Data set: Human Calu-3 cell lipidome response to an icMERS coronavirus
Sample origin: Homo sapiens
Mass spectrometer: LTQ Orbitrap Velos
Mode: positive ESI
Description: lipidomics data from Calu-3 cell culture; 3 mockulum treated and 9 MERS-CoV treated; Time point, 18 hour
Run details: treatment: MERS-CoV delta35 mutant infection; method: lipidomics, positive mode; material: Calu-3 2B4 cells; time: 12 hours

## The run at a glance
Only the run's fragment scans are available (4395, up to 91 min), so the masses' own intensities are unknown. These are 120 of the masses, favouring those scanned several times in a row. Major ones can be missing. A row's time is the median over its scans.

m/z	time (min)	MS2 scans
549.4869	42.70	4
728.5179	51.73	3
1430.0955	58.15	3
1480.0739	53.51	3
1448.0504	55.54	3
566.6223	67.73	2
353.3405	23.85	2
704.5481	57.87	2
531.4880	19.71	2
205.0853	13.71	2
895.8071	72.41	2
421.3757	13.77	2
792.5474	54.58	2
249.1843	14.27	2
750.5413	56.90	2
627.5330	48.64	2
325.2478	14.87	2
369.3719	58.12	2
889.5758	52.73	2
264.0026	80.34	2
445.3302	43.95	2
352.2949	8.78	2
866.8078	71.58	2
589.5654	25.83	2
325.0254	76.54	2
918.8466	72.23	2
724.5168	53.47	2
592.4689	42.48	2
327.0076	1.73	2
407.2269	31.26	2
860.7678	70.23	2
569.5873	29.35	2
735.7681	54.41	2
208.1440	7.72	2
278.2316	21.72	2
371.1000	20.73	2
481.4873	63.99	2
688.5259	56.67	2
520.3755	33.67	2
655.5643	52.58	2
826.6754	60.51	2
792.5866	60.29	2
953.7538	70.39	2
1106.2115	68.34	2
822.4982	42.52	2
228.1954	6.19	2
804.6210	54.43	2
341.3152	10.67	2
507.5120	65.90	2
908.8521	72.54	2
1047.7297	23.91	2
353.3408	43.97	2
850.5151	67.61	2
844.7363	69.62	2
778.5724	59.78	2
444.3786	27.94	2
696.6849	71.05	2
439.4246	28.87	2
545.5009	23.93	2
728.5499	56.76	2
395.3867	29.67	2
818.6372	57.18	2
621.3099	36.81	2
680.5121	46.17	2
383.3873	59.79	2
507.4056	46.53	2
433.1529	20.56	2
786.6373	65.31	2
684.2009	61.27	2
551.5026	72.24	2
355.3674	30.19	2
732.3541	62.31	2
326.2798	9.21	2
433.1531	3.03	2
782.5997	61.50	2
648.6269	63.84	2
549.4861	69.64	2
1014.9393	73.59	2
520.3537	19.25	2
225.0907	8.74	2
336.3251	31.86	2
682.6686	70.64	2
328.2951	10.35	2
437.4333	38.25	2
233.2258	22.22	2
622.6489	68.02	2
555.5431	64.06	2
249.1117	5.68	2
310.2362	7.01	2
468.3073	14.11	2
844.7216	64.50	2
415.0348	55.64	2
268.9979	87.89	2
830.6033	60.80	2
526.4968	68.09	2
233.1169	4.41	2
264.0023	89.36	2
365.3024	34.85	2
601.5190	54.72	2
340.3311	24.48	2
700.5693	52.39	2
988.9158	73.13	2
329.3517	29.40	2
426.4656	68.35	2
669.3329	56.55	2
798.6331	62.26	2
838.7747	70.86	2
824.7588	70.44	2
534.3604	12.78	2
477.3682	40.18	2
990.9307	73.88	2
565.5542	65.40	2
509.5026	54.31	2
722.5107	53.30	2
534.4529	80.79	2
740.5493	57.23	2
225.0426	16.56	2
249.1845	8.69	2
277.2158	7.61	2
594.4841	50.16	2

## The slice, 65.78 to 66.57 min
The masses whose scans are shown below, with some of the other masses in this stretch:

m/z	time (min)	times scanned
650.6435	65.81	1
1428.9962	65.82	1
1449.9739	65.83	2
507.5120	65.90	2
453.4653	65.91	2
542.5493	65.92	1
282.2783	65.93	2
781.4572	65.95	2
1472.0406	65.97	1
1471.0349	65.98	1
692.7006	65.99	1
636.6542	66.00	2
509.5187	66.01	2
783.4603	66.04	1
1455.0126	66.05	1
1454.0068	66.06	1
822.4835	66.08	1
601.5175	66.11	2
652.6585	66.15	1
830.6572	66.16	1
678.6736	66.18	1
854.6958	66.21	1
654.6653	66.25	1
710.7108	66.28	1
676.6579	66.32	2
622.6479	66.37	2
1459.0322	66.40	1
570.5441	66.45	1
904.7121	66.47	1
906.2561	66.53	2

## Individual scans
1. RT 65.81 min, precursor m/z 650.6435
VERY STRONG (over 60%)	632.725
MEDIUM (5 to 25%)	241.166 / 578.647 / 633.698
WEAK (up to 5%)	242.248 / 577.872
Best ion formula, uncertain: C42H84NO3+.

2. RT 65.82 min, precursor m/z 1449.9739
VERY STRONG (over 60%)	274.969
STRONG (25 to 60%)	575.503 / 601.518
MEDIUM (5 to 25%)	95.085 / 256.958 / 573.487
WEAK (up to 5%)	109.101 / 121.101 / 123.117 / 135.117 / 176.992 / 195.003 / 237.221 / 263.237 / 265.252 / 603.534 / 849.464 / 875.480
Best ion formula, uncertain: C79H144NaO17P2+. Estimated probability 0.64.
Peaks: 95.085: C7H11+; 176.992: C3H7NaO5P+; 256.958: C3H8NaO8P2+; 265.252: C18H33O+; 274.969: C3H10NaO9P2+

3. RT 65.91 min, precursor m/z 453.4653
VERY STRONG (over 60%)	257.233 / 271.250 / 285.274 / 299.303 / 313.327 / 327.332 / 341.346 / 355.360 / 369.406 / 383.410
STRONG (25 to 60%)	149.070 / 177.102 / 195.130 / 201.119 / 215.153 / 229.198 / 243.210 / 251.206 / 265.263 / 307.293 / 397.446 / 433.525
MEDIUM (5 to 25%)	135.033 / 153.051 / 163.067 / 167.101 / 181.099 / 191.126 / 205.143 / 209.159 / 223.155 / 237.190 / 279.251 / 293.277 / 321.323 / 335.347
Best ion formula, uncertain: C30H61O2+. Much of the strong signal is not assigned to this ion.

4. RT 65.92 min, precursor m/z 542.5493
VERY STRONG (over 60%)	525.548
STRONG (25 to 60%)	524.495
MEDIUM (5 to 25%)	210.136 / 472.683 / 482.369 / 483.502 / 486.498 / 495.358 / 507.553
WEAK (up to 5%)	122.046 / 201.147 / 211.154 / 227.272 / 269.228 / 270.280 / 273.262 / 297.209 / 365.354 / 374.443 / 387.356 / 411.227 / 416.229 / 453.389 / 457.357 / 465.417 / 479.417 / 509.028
Best ion formula, uncertain: C34H72NO3+. Estimated probability 0.55.

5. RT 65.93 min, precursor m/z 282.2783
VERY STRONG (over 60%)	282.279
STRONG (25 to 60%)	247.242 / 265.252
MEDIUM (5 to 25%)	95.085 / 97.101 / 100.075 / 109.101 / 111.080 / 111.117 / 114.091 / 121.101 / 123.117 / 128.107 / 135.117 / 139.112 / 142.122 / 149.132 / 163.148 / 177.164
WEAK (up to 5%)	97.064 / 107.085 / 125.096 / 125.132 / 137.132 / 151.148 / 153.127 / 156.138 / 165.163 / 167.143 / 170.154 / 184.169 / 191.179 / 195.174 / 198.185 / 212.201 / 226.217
Tentatively the lipid FA 18:1 amide (C18H35NO, [M+H]+). Estimated probability 0.61.
Peaks: 95.085: C7H11+; 97.064: C6H9O+; 97.101: C7H13+; 100.075: C5H10NO+; 107.085: C8H11+; 109.101: C8H13+; 111.080: C7H11O+; 111.117: C8H15+; 114.091: C6H12NO+; 121.101: C9H13+; 123.117: C9H15+; 125.096: C8H13O+; 125.132: C9H17+; 128.107: C7H14NO+; 135.117: C10H15+; 137.132: C10H17+; 139.112: C9H15O+; 142.122: C8H16NO+; 149.132: C11H17+; 151.148: C11H19+; 153.127: C10H17O+; 156.138: C9H18NO+; 165.163: C12H21+; 167.143: C11H19O+; 170.154: C10H20NO+; 184.169: C11H22NO+ loss of C7H14; 195.174: C13H23O+ loss of C5H13N; 198.185: C12H24NO+ loss of C6H12; 212.201: C13H26NO+ loss of C5H10; 226.217: C14H28NO+ loss of C4H8; 247.242: C18H31+ loss of H2O + NH3; 265.252: C18H33O+ loss of NH3; 282.279: C18H36NO+ (precursor)

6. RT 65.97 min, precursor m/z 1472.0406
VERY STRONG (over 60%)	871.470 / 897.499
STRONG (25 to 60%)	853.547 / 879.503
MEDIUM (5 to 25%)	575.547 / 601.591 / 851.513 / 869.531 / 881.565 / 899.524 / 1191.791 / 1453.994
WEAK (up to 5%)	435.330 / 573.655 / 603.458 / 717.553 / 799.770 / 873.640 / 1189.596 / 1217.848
Best ion formula, uncertain: C81H150NO17P2+. The selected precursor is its M+1 isotope peak.

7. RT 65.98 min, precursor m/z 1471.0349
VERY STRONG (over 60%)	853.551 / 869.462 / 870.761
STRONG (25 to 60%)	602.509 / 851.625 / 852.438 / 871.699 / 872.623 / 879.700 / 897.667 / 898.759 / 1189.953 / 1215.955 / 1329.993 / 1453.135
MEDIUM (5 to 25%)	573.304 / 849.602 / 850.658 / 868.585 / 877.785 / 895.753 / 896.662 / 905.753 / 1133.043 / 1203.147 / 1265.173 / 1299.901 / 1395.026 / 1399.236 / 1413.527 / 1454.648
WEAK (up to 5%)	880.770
Best ion formula, uncertain: C81H150NO17P2+. Much of the strong signal is not assigned to this ion.

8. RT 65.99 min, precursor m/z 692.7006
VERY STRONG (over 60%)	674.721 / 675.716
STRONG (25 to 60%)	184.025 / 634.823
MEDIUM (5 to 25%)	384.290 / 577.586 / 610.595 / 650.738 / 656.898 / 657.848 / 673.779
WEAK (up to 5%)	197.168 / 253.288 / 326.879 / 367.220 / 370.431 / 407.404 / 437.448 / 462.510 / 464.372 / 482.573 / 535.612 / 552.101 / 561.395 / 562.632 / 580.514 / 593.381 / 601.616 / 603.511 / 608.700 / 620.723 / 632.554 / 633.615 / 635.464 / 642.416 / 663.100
Reads as inorganic or metal-containing ion. Estimated probability 0.65.

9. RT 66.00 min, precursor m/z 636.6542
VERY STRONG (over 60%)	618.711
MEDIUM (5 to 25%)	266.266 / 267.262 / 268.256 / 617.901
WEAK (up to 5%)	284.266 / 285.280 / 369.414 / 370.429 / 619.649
Reads as inorganic or metal-containing ion. A better scan would help confirm this. Estimated probability 0.78.

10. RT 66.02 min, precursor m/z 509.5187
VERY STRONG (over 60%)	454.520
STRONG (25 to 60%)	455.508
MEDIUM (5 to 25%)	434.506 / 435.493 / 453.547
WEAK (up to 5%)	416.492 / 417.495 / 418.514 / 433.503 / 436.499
Reads as inorganic or metal-containing ion. A better scan would help confirm this. Estimated probability 0.78.

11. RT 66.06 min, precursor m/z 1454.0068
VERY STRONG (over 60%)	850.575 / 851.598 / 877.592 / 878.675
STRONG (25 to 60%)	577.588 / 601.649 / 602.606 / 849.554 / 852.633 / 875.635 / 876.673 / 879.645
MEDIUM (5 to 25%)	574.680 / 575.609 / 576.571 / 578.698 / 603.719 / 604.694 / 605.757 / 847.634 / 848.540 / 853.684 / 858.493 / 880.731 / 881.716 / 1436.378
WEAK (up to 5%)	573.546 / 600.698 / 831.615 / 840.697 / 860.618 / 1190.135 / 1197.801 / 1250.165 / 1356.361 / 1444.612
Best ion formula, uncertain: C81H147O17P2+. Another ion of the same compound would help confirm this. Much of the strong signal is not assigned to this ion.

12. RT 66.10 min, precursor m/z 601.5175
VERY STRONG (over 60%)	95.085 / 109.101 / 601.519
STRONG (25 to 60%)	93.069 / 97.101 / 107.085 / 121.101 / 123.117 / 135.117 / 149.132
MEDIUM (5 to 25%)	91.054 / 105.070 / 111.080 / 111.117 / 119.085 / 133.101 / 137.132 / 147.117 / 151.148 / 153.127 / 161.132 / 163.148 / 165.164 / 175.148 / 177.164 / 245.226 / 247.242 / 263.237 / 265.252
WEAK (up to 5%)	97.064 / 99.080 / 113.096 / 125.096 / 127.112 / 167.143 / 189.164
Ion C39H69O4+, likely [M+H-H2O]+ of C39H70O5; structure open. Estimated probability 0.84.
Peaks: 91.054: C7H7+; 93.069: C7H9+; 95.085: C7H11+; 97.064: C6H9O+; 97.101: C7H13+; 105.070: C8H9+; 107.085: C8H11+; 109.101: C8H13+; 111.080: C7H11O+; 111.117: C8H15+; 119.085: C9H11+; 121.101: C9H13+; 123.117: C9H15+; 133.101: C10H13+; 135.117: C10H15+; 137.132: C10H17+; 147.117: C11H15+; 149.132: C11H17+; 151.148: C11H19+; 153.127: C10H17O+; 161.132: C12H17+; 163.148: C12H19+; 165.164: C12H21+; 175.148: C13H19+; 177.164: C13H21+; 245.226: C18H29+; 247.242: C18H31+; 263.237: C18H31O+; 265.252: C18H33O+; 601.519: C39H69O4+ (precursor)

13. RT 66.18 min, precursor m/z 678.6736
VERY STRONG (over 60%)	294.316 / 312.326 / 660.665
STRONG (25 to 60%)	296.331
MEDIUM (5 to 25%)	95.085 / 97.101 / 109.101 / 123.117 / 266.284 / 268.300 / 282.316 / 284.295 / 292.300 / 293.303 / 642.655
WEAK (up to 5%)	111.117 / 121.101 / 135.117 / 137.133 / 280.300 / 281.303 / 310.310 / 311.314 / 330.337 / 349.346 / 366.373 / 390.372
Tentatively the lipid Cer 44:1;O2 (C44H87NO3, [M+H]+). Estimated probability 0.65.
Peaks: 95.085: C7H11+; 97.101: C7H13+; 109.101: C8H13+; 111.117: C8H15+; 123.117: C9H15+; 266.284: C18H36N+; 268.300: C18H38N+; 282.316: C19H40N+; 284.295: C18H38NO+; 292.300: C20H38N+; 294.316: C20H40N+; 296.331: C20H42N+; 312.326: C20H42NO+; 642.655: C44H84NO+ loss of 2 H2O; 660.665: C44H86NO2+ loss of H2O

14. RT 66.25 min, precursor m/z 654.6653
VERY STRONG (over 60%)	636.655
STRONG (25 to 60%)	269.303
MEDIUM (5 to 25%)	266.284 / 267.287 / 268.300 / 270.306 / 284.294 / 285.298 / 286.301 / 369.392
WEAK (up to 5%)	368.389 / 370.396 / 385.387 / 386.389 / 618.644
Best ion formula, uncertain: C42H86NO3+. The selected precursor is its M+2 isotope peak.

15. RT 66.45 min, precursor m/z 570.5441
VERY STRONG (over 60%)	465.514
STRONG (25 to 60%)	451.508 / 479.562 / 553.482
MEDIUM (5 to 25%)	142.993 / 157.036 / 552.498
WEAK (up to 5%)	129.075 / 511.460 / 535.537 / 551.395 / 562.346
Best ion formula, uncertain: C35H72NO4+. A better scan would help confirm this.

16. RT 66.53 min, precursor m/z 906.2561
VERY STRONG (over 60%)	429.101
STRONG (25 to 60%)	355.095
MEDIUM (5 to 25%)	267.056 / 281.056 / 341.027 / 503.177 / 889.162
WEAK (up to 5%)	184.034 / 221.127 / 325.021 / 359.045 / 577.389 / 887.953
Reads as siloxane background ion. A better scan would help confirm this. Estimated probability 0.93.

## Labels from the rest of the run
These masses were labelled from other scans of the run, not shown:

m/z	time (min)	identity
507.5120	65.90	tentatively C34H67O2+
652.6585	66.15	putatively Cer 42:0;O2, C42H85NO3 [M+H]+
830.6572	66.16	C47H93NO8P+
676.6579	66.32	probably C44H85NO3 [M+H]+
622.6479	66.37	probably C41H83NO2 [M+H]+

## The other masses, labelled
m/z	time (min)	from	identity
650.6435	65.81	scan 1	tentatively C42H84NO3+
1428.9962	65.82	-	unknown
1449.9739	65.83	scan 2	tentatively C79H144NaO17P2+
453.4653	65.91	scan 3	tentatively C30H61O2+ (the spectrum may be mixed)
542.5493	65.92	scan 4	tentatively C34H72NO3+
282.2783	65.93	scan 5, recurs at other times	tentatively FA 18:1 amide, C18H35NO [M+H]+, usually a lab contaminant (perhaps background, or a peak's tail)
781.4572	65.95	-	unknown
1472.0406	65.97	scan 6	perhaps an isotope peak of C81H150NO17P2+
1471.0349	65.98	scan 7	tentatively C81H150NO17P2+ (the spectrum may be mixed)
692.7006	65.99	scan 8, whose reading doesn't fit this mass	unknown
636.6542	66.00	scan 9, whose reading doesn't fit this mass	unknown
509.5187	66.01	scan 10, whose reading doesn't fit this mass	unknown
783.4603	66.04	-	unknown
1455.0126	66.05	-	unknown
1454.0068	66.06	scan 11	tentatively C81H147O17P2+ (the spectrum may be mixed)
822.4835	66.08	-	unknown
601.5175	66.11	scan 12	probably C39H70O5 [M+H-H2O]+
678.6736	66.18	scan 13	tentatively Cer 44:1;O2, C44H87NO3 [M+H]+
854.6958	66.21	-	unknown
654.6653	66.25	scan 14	perhaps an isotope peak of C42H86NO3+
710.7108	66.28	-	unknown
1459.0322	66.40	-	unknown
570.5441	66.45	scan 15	tentatively C35H72NO4+
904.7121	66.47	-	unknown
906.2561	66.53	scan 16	probably a siloxane background ion